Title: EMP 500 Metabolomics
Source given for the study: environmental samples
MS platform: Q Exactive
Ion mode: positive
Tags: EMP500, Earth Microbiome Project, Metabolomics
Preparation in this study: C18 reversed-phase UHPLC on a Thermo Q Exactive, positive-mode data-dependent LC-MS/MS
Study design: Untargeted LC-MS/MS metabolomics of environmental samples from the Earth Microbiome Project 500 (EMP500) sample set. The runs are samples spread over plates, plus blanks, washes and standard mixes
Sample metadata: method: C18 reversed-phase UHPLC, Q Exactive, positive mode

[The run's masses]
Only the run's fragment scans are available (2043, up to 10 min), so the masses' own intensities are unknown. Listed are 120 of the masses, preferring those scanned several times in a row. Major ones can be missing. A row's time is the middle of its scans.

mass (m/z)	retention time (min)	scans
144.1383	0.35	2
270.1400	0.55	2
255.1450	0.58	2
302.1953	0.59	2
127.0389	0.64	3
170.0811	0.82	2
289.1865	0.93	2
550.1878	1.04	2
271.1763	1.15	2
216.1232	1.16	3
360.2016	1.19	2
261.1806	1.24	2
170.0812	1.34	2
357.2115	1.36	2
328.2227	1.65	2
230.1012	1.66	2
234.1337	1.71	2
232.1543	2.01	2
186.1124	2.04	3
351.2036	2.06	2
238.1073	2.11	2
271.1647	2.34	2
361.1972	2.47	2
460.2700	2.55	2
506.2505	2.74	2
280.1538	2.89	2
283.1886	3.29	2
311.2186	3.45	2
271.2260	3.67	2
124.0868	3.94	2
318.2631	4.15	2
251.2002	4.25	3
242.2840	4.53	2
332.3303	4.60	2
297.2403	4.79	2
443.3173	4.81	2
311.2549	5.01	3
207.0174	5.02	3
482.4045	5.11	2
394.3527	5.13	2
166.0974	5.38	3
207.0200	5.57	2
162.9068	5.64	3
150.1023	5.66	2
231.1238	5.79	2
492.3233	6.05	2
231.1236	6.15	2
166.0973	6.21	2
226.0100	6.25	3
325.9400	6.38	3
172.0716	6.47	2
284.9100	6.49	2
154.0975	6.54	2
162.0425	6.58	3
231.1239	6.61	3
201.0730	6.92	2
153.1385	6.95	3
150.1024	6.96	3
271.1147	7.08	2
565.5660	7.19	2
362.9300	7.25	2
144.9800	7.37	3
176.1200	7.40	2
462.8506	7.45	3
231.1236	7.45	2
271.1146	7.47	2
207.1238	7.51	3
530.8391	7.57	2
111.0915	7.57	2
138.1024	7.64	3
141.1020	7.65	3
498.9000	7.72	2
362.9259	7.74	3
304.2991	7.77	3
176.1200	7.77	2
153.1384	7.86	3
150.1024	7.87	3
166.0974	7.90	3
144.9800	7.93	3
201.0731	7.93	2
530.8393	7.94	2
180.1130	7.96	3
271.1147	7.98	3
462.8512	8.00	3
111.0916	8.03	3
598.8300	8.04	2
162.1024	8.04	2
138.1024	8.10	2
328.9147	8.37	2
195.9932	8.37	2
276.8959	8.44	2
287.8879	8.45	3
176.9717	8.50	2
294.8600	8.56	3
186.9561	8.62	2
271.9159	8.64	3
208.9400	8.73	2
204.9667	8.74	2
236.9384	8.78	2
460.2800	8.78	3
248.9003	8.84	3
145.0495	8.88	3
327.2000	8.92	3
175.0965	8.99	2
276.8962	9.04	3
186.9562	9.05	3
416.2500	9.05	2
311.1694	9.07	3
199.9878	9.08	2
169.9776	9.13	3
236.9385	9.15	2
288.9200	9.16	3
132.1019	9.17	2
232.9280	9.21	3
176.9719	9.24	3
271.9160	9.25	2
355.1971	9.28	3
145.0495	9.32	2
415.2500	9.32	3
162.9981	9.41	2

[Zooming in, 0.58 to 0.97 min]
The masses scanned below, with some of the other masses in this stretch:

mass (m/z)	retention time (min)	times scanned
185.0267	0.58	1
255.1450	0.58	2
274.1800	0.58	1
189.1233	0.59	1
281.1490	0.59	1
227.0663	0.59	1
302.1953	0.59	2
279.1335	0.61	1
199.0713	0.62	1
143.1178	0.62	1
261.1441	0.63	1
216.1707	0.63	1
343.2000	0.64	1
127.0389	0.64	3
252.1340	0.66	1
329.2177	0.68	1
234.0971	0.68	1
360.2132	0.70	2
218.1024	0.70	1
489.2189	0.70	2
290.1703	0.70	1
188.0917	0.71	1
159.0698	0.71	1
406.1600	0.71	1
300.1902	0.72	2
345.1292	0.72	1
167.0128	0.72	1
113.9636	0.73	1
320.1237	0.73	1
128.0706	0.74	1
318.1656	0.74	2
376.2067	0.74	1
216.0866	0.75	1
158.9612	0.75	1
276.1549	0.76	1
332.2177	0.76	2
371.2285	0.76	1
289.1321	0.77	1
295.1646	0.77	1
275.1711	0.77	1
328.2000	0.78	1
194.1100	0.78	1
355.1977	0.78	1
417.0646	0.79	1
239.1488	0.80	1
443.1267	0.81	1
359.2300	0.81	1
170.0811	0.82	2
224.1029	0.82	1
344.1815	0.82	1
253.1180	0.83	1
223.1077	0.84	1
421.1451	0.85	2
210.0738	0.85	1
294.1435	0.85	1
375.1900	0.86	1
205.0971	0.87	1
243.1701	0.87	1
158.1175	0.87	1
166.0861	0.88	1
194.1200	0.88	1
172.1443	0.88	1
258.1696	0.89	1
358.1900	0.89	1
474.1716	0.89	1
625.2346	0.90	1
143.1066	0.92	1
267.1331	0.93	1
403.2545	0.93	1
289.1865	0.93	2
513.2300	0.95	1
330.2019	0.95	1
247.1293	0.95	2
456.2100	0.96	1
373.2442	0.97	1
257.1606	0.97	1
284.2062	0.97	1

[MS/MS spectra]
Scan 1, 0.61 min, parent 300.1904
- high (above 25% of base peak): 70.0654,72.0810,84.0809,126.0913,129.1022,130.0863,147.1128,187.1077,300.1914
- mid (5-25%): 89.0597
Likely formula C14H25N3O4 ([M+H]+, ion C14H26N3O4+). A better scan would help confirm this. (p = 0.80).
Peaks: 70.0654 C4H8N+; 72.0810 C4H10N+; 84.0809 C5H10N+; 126.0913 C7H12NO+ (C7H14N2O3 lost); 129.1022 C6H13N2O+ (C8H13NO3 lost); 130.0863 C6H12NO2+ (C8H14N2O2 lost); 147.1128 C6H15N2O2+ (C8H11NO2 lost); 187.1077 C8H15N2O3+ (C6H11NO lost); 300.1914 precursor

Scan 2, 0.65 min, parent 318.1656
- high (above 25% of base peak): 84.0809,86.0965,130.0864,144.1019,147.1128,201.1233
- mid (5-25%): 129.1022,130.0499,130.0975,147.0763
Likely formula C13H23N3O6 ([M+H]+, ion C13H24N3O6+). (p = 0.78).
Possible structures for C13H23N3O6 [M+H]+ (probability): Asp-Ile-Ala, CCC(C)C(NC(=O)C(N)CC(=O)O)C(=O)NC(C)C(=O)O (0.14); Ile-Asp-Ala, CCC(C)C(N)C(=O)NC(CC(=O)O)C(=O)NC(C)C(=O)O (0.13); Leu-Asp-Ala, CC(C)CC(N)C(=O)NC(CC(=O)O)C(=O)NC(C)C(=O)O (0.10); other (0.63)
Peaks: 84.0809 C5H10N+; 86.0965 C5H12N+; 129.1022 C6H13N2O+ (C7H11NO5 lost); 130.0499 C5H8NO3+ (C8H16N2O3 lost); 130.0864 C6H12NO2+ (C7H12N2O4 lost); 130.0975 C5H12N3O+ (C8H12O5 lost); 144.1019 C7H14NO2+ (C6H10N2O4 lost); 147.0763 C5H11N2O3+ (C8H13NO3 lost); 147.1128 C6H15N2O2+ (C7H9NO4 lost); 201.1233 C9H17N2O3+ (C4H7NO3 lost)

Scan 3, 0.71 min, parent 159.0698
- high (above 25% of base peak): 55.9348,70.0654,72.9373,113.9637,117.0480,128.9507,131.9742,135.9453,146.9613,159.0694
Fragments with one fitting formula: 70.0654 C4H8N+.

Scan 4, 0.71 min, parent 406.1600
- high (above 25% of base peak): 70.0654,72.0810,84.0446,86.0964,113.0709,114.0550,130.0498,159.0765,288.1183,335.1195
Ion formula probably C19H24N3O7+. (p = 0.57).
Peaks: 70.0654 C4H8N+; 72.0810 C4H10N+; 84.0446 C4H6NO+; 86.0964 C5H12N+; 113.0709 C5H9N2O+; 114.0550 C5H8NO2+; 130.0498 C5H8NO3+; 159.0765 C6H11N2O3+; 288.1183 C11H18N3O6+ (C8H6O lost)

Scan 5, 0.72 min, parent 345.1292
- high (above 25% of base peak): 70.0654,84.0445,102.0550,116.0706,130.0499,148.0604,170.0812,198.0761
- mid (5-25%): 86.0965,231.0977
Likely formula C14H20N2O8 ([M+H]+, ion C14H21N2O8+). (p = 0.99). Class: Carboxylic acids and derivatives.
Peaks: 70.0654 C4H8N+; 84.0445 C4H6NO+; 86.0965 C5H12N+; 102.0550 C4H8NO2+; 116.0706 C5H10NO2+; 130.0499 C5H8NO3+; 148.0604 C5H10NO4+ (C9H11NO4 lost); 170.0812 C8H12NO3+ (C6H9NO5 lost); 198.0761 C9H12NO4+ (C5H9NO4 lost); 231.0977 C9H15N2O5+ (C5H6O3 lost)

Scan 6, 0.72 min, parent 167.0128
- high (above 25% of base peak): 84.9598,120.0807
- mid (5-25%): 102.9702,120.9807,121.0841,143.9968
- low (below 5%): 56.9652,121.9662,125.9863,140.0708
Likely calcium adduct ion: CaC5H7N2O2+. (p = 0.86)

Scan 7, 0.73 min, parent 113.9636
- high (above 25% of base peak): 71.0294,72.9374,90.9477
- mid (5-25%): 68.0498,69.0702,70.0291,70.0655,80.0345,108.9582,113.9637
Likely iron adduct ion: FeC2H4NO+. (p = 0.97)

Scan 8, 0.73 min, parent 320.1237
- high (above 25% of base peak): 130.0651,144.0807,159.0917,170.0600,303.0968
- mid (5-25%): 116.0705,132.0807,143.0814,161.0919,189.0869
[M+H]+ of C15H17N3O5; a weak lead is Tryptophyl-Aspartate, NC(Cc1c[nH]c2ccccc12)C(=O)NC(CC(=O)O)C(=O)O or something close to it. (p = 0.70). Class: Carboxylic acids and derivatives.
Peaks: 116.0705 C5H10NO2+; 130.0651 C9H8N+ (C6H10N2O5 lost); 132.0807 C9H10N+ (C6H8N2O5 lost); 143.0814 C6H11N2O2+ (C9H7NO3 lost); 144.0807 C10H10N+ (C5H8N2O5 lost); 159.0917 C10H11N2+ (C5H7NO5 lost); 161.0919 C6H13N2O3+ (C9H5NO2 lost); 170.0600 C11H8NO+ (C4H10N2O4 lost); 189.0869 C7H13N2O4+ (C8H5NO lost); 303.0968 C15H15N2O5+ (NH3 lost)

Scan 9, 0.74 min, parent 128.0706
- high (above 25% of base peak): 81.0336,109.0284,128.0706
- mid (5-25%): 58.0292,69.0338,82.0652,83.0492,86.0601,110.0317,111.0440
Ion formula C6H10NO2+; adduct and structure open. (p = 0.96).
Peaks: 58.0292 C2H4NO+ (C4H6O lost); 69.0338 C4H5O+ (C2H5NO lost); 81.0336 C5H5O+ (CH5NO lost); 82.0652 C5H8N+ (CH2O2 lost); 83.0492 C5H7O+ (CH3NO lost); 86.0601 C4H8NO+ (C2H2O lost); 111.0440 C6H7O2+ (NH3 lost); 128.0706 precursor

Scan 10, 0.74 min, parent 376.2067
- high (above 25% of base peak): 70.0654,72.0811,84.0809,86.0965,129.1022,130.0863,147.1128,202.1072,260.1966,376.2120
Fragments with one fitting formula: 147.1128 C6H15N2O2+, 130.0863 C6H12NO2+, 86.0965 C5H12N+, 84.0809 C5H10N+, 72.0811 C4H10N+, 70.0654 C4H8N+. Candidate ion formulas, none certain: C16H30N3O7+, score 0.20.

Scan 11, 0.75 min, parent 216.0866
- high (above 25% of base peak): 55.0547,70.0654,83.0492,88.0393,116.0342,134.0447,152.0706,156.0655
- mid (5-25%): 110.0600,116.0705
Likely formula C9H13NO5 ([M+H]+, ion C9H14NO5+). (p = 0.97). Class: Carboxylic acids and derivatives.
Peaks: 55.0547 C4H7+ (C5H7NO5 lost); 70.0654 C4H8N+ (C5H6O5 lost); 83.0492 C5H7O+ (C4H7NO4 lost); 88.0393 C3H6NO2+ (C6H8O3 lost); 110.0600 C6H8NO+ (C3H6O4 lost); 116.0342 C4H6NO3+ (C5H8O2 lost); 116.0705 C5H10NO2+ (C4H4O3 lost); 134.0447 C4H8NO4+ (C5H6O lost); 152.0706 C8H10NO2+ (CH2O2 + H2O lost); 156.0655 C7H10NO3+ (C2H4O2 lost)

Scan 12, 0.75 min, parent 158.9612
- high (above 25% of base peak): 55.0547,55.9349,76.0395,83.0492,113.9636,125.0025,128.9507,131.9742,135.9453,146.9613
Likely inorganic or metal-containing ion. (p = 0.80)

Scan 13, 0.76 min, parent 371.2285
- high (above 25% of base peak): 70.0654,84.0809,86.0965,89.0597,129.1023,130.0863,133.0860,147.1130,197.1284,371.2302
Fragments with one fitting formula: 147.1130 C6H15N2O2+, 133.0860 C6H13O3+, 130.0863 C6H12NO2+, 129.1023 C6H13N2O+, 89.0597 C4H9O2+, 86.0965 C5H12N+, 84.0809 C5H10N+, 70.0654 C4H8N+. Candidate ion formulas, none certain: C17H31N4O5+, score 0.47.

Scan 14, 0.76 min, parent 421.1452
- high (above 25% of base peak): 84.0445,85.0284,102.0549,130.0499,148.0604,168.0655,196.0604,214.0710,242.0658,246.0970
Likely formula C16H24N2O11 ([M+H]+, ion C16H25N2O11+). (p = 1.00).
Peaks: 84.0445 C4H6NO+; 85.0284 C4H5O2+; 102.0549 C4H8NO2+; 130.0499 C5H8NO3+; 148.0604 C5H10NO4+; 168.0655 C8H10NO3+; 196.0604 C9H10NO4+; 214.0710 C9H12NO5+; 242.0658 C10H12NO6+ (C6H13NO5 lost); 246.0970 C10H16NO6+ (C6H9NO5 lost)

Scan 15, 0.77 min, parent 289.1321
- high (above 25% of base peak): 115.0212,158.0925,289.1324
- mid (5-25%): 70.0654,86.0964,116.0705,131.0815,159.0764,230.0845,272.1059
Likely formula C11H20N4O3S ([M+H]+, ion C11H21N4O3S+). (p = 0.97). Class: Carboxylic acids and derivatives.
Possible structures for C11H20N4O3S [M+H]+ (probability): CSCC=CC(=O)NC(CCCNC(=N)N)C(=O)O (in silico) (0.15); other (0.85)
Peaks: 70.0654 C4H8N+; 86.0964 C5H12N+; 115.0212 C5H7OS+ (C6H14N4O2 lost); 116.0705 C5H10NO2+ (C6H11N3OS lost); 131.0815 C5H11N2O2+ (C6H10N2OS lost); 158.0925 C6H12N3O2+ (C5H9NOS lost); 159.0764 C6H11N2O3+ (C5H10N2S lost); 230.0845 C10H16NO3S+ (CH5N3 lost); 272.1059 C11H18N3O3S+ (NH3 lost); 289.1324 precursor

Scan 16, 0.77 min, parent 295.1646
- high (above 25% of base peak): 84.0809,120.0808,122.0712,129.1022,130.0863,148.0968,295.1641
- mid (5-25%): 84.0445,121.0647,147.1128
Likely formula C15H22N2O4 ([M+H]+, ion C15H23N2O4+). (p = 0.86). Class: Carboxylic acids and derivatives.
Peaks: 84.0445 C4H6NO+; 84.0809 C5H10N+; 120.0808 C8H10N+ (C7H13NO4 lost); 121.0647 C8H9O+ (C7H14N2O3 lost); 129.1022 C6H13N2O+ (C9H10O3 lost); 130.0863 C6H12NO2+ (C9H11NO2 lost); 147.1128 C6H15N2O2+ (C9H8O2 lost); 148.0968 C6H14NO3+ (C9H9NO lost); 295.1641 precursor

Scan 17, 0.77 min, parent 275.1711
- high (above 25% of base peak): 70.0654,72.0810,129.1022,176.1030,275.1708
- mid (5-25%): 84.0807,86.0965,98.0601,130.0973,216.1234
Likely formula C11H22N4O4 ([M+H]+, ion C11H23N4O4+). (p = 0.97). Class: Carboxylic acids and derivatives.
Peaks: 70.0654 C4H8N+; 72.0810 C4H10N+; 84.0807 C5H10N+ (C6H13N3O4 lost); 86.0965 C5H12N+ (C6H11N3O4 lost); 98.0601 C5H8NO+ (C6H15N3O3 lost); 129.1022 C6H13N2O+ (C5H10N2O3 lost); 130.0973 C5H12N3O+ (C6H11NO3 lost); 176.1030 C6H14N3O3+ (C5H9NO lost); 216.1234 C10H18NO4+ (CH5N3 lost); 275.1708 precursor

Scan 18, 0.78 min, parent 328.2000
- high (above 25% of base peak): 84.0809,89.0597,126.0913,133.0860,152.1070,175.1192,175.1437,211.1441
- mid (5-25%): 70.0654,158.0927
Fragments with one fitting formula: 152.1070 C9H14NO+, 133.0860 C6H13O3+, 126.0913 C7H12NO+, 89.0597 C4H9O2+, 84.0809 C5H10N+, 70.0654 C4H8N+.

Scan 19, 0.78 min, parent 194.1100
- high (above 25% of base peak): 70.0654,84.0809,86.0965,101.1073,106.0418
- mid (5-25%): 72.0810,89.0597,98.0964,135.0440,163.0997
Not annotated.

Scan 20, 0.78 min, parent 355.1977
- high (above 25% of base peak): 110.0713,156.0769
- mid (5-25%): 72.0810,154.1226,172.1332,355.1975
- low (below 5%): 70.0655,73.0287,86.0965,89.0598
Ion formula probably C16H27N4O5+. (p = 0.69).
Peaks: 72.0810 C4H10N+; 86.0965 C5H12N+; 89.0598 C4H9O2+; 110.0713 C5H8N3+; 154.1226 C9H16NO+; 156.0769 C6H10N3O2+ (C10H17NO3 lost); 172.1332 C9H18NO2+ (C7H9N3O3 lost); 355.1975 precursor

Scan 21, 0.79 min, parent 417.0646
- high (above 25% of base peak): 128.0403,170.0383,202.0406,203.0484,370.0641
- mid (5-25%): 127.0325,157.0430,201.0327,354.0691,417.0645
Candidate ion formulas, none certain: C21H13N4O4S+, score 0.09.

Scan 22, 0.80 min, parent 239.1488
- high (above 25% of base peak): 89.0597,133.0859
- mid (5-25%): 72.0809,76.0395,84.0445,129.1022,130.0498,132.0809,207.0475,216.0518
[M+H]+ of C10H22O6; a weak lead is pentaethylene glycol, OCCOCCOCCOCCOCCO or something close to it. (p = 0.58). Class: Organooxygen compounds.
Possible structures for C10H22O6 [M+H]+ (probability): pentaethylene glycol, OCCOCCOCCOCCOCCO (0.43); 4-[2-[2-(2-hydroxyethoxy)ethoxy]ethoxy]butane-1,3-diol, OCCOCCOCCOCC(O)CCO (0.04); other (0.53)
Peaks: 89.0597 C4H9O2+ (C6H14O4 lost); 133.0859 C6H13O3+ (C4H10O3 lost)

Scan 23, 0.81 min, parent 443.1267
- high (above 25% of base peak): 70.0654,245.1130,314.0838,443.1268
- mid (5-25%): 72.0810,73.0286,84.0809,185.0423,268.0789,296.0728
Elutes with scan 14, and together they fit one molecule, C16H24N2O11, as [M+H]+ there and [M+Na]+ here. So this ion is probably C16H24N2NaO11+.
Peaks: 70.0654 C4H8N+; 72.0810 C4H10N+; 73.0286 C3H5O2+; 84.0809 C5H10N+; 185.0423 C6H10NaO5+; 245.1130 C10H17N2O5+ (C6H7NaO6 lost); 268.0789 C10H15NNaO6+ (C6H9NO5 lost); 296.0728 C11H15NNaO7+ (C5H9NO4 lost); 314.0838 C11H17NNaO8+ (C5H7NO3 lost); 443.1268 precursor

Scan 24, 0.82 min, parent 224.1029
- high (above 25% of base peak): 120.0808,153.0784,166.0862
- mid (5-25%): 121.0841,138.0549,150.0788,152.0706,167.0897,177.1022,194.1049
Likely formula C10H13N3O3 ([M+H]+, ion C10H14N3O3+). (p = 0.85).
Peaks: 120.0808 C8H10N+ (C2H4N2O3 lost); 138.0549 C7H8NO2+ (C3H6N2O lost); 150.0788 C8H10N2O+•; 152.0706 C8H10NO2+ (C2H4N2O lost); 153.0784 C8H11NO2+•; 166.0862 C9H12NO2+ (CH2N2O lost)

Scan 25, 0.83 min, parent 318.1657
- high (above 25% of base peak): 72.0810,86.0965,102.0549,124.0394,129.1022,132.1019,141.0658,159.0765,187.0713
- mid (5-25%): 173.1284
Likely formula C13H23N3O6 ([M+H]+, ion C13H24N3O6+). (p = 0.97).
Peaks: 72.0810 C4H10N+; 86.0965 C5H12N+; 102.0549 C4H8NO2+; 124.0394 C6H6NO2+ (C7H18N2O4 lost); 129.1022 C6H13N2O+ (C7H11NO5 lost); 132.1019 C6H14NO2+ (C7H10N2O4 lost); 141.0658 C6H9N2O2+ (C7H15NO4 lost); 159.0765 C6H11N2O3+ (C7H13NO3 lost); 173.1284 C8H17N2O2+ (C5H7NO4 lost); 187.0713 C7H11N2O4+ (C6H13NO2 lost)

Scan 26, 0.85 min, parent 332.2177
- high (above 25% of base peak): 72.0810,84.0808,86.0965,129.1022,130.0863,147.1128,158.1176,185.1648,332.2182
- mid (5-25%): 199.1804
Likely formula C15H29N3O5 ([M+H]+, ion C15H30N3O5+). (p = 1.00).
Peaks: 72.0810 C4H10N+; 84.0808 C5H10N+; 86.0965 C5H12N+; 129.1022 C6H13N2O+; 130.0863 C6H12NO2+; 147.1128 C6H15N2O2+ (C9H15NO3 lost); 158.1176 C8H16NO2+ (C7H14N2O3 lost); 185.1648 C10H21N2O+ (C5H9NO4 lost); 199.1804 C11H23N2O+ (C4H7NO4 lost); 332.2182 precursor

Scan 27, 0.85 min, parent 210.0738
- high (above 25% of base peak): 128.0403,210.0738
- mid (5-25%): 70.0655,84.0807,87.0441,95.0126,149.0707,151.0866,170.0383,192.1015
Ion formula probably C8H13NNaO4+. This ion alone may not settle the call.

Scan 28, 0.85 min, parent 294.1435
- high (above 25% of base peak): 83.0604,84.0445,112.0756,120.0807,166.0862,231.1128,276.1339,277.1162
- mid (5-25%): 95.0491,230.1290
[M+H]+ of C14H19N3O4; a weak lead is Gln-Phe, NC(=O)CCC(N)C(=O)NC(Cc1ccccc1)C(=O)O or something close to it. (p = 0.66). Class: Carboxylic acids and derivatives.
Peaks: 83.0604 C4H7N2+; 84.0445 C4H6NO+; 95.0491 C6H7O+ (C8H13N3O3 lost); 112.0756 C6H10NO+ (C8H10N2O3 lost); 120.0807 C8H10N+ (C6H10N2O4 lost); 166.0862 C9H12NO2+ (C5H8N2O2 lost); 230.1290 C13H16N3O+ (CH2O2 + H2O lost); 231.1128 C13H15N2O2+ (CH5NO2 lost); 276.1339 C14H18N3O3+ (H2O lost)

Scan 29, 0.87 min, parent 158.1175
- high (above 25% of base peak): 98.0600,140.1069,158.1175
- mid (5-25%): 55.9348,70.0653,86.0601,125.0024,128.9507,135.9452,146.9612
Likely formula C8H15NO2 ([M+H]+, ion C8H16NO2+). A better scan would help confirm this. (p = 0.88).
Peaks: 70.0653 C4H8N+ (C4H8O2 lost); 86.0601 C4H8NO+ (C4H8O lost); 98.0600 C5H8NO+ (C3H8O lost); 140.1069 C8H14NO+ (H2O lost); 158.1175 precursor

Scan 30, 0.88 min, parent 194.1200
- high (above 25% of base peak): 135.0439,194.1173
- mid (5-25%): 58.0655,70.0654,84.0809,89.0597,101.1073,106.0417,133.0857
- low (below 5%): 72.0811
Likely formula C11H15NO2 ([M+H]+, ion C11H16NO2+). (p = 0.78).
Possible structures for C11H15NO2 [M+H]+ (probability): Butyl 4-aminobenzoate, CCCCOC(=O)c1ccc(N)cc1 (0.20); pentyl pyridine-4-carboxylate, CCCCCOC(=O)c1ccncc1 (0.04); other (0.76)
Peaks: 58.0655 C3H8N+ (C8H8O2 lost); 70.0654 C4H8N+ (C7H8O2 lost); 72.0811 C4H10N+ (C7H6O2 lost); 84.0809 C5H10N+ (C6H6O2 lost); 106.0417 C7H6O+•; 135.0439 C8H7O2+ (C3H9N lost); 194.1173 precursor

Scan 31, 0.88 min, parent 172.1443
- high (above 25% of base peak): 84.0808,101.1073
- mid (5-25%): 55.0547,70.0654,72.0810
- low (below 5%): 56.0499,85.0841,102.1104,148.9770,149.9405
Likely formula C8H17N3O ([M+H]+, ion C8H18N3O+). (p = 0.95). Class: Carboxylic acids and derivatives.
Peaks: 55.0547 C4H7+ (C4H11N3O lost); 56.0499 C3H6N+ (C5H12N2O lost); 70.0654 C4H8N+ (C4H10N2O lost); 72.0810 C4H10N+ (C4H8N2O lost); 84.0808 C5H10N+ (C3H8N2O lost); 101.1073 C5H13N2+ (C3H5NO lost)

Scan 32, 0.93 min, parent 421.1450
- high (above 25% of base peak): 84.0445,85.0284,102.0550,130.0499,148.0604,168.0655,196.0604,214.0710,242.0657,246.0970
Likely formula C16H24N2O11 ([M+H]+, ion C16H25N2O11+). (p = 1.00).
Peaks: 84.0445 C4H6NO+; 85.0284 C4H5O2+; 102.0550 C4H8NO2+; 130.0499 C5H8NO3+; 148.0604 C5H10NO4+; 168.0655 C8H10NO3+; 196.0604 C9H10NO4+; 214.0710 C9H12NO5+; 242.0657 C10H12NO6+ (C6H13NO5 lost); 246.0970 C10H16NO6+ (C6H9NO5 lost)

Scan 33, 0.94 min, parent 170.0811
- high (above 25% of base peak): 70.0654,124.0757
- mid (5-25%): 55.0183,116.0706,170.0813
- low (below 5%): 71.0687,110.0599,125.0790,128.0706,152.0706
Ion formula C8H12NO3+; adduct and structure open. (p = 1.00). Class: Carboxylic acids and derivatives.
Peaks: 55.0183 C3H3O+ (C5H9NO2 lost); 70.0654 C4H8N+ (C4H4O3 lost); 116.0706 C5H10NO2+ (C3H2O lost); 124.0757 C7H10NO+ (CH2O2 lost); 152.0706 C8H10NO2+ (H2O lost); 170.0813 precursor

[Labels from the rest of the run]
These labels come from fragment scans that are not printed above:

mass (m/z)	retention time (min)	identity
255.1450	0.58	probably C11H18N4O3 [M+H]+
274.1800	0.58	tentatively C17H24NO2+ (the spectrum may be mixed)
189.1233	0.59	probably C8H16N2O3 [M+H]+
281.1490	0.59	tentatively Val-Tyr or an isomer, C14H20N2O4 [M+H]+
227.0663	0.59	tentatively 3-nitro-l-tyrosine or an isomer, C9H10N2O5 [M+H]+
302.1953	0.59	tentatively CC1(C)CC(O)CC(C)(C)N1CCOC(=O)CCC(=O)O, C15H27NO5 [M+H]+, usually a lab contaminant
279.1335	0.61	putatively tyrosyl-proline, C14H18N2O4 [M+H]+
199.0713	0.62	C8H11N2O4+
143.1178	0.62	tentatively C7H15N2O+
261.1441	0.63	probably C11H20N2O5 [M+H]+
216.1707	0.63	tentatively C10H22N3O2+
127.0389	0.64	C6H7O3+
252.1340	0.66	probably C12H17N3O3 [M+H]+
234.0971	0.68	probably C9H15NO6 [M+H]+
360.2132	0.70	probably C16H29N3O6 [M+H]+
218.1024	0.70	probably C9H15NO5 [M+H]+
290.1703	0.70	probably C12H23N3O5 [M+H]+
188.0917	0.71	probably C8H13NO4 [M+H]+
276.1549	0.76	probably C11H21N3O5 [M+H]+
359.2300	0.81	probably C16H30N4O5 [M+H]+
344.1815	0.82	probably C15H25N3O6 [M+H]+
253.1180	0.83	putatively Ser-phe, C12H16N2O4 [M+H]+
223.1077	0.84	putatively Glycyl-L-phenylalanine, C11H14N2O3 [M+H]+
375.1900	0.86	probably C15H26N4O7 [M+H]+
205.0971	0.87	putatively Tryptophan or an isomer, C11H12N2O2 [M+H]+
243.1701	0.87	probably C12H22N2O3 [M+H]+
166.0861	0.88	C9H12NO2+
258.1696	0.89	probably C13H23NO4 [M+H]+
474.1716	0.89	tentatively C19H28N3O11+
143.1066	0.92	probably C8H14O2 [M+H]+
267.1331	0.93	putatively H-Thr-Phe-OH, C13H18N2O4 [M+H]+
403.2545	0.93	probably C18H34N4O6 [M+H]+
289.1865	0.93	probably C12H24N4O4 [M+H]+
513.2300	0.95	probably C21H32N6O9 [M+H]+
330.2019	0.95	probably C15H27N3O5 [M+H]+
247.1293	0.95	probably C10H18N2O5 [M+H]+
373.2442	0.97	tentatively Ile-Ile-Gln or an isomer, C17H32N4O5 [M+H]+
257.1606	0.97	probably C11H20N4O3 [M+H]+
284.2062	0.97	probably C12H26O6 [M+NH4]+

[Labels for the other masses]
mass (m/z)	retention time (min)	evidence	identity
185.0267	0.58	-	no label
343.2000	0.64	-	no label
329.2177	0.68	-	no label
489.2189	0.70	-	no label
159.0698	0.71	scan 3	no label
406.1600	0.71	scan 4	tentatively C19H24N3O7+
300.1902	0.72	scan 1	probably C14H25N3O4 [M+H]+
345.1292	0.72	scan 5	probably C14H20N2O8 [M+H]+
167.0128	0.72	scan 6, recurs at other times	probably a calcium adduct ion (perhaps background, or a peak's tail)
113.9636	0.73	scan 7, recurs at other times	probably an iron adduct ion (perhaps background, or a peak's tail)
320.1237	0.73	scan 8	tentatively Tryptophyl-Aspartate or an isomer, C15H17N3O5 [M+H]+
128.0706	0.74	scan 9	C6H10NO2+
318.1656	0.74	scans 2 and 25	probably C13H23N3O6 [M+H]+
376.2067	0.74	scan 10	no label
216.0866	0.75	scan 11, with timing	probably [M+H-H2O]+ of the molecule that gives 234.0971 (C9H15NO6)
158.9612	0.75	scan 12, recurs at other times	probably an inorganic or metal-containing ion (perhaps background, or a peak's tail)
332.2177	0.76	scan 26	probably C15H29N3O5 [M+H]+
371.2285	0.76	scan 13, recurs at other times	no label (perhaps background, or a peak's tail)
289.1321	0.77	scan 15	probably C11H20N4O3S [M+H]+
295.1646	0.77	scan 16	probably C15H22N2O4 [M+H]+
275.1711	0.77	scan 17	probably C11H22N4O4 [M+H]+
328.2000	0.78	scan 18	no label
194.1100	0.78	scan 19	no label
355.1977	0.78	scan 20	tentatively C16H27N4O5+
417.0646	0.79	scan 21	no label
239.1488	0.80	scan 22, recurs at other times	tentatively pentaethylene glycol or an isomer, C10H22O6 [M+H]+, usually a lab contaminant (perhaps background, or a peak's tail)
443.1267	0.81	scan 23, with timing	probably [M+Na]+ of the molecule that gives 421.1451 (C16H24N2O11)
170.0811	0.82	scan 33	C8H12NO3+
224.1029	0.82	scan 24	probably C10H13N3O3 [M+H]+
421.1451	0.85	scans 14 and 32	probably C16H24N2O11 [M+H]+
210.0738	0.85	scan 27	tentatively C8H13NNaO4+
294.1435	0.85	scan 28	tentatively Gln-Phe or an isomer, C14H19N3O4 [M+H]+
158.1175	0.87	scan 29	probably C8H15NO2 [M+H]+
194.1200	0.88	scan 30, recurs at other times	probably C11H15NO2 [M+H]+ (perhaps background, or a peak's tail)
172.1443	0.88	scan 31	probably C8H17N3O [M+H]+
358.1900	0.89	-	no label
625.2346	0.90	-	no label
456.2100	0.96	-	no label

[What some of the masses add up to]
- At 0.68 min, 2 masses probably come from one molecule, C9H15NO6: 234.0971 [M+H]+ and 216.0866 [M+H-H2O]+.
- At 0.85 min, 2 masses probably come from one molecule, C16H24N2O11: 421.1451 [M+H]+ and 443.1267 [M+Na]+.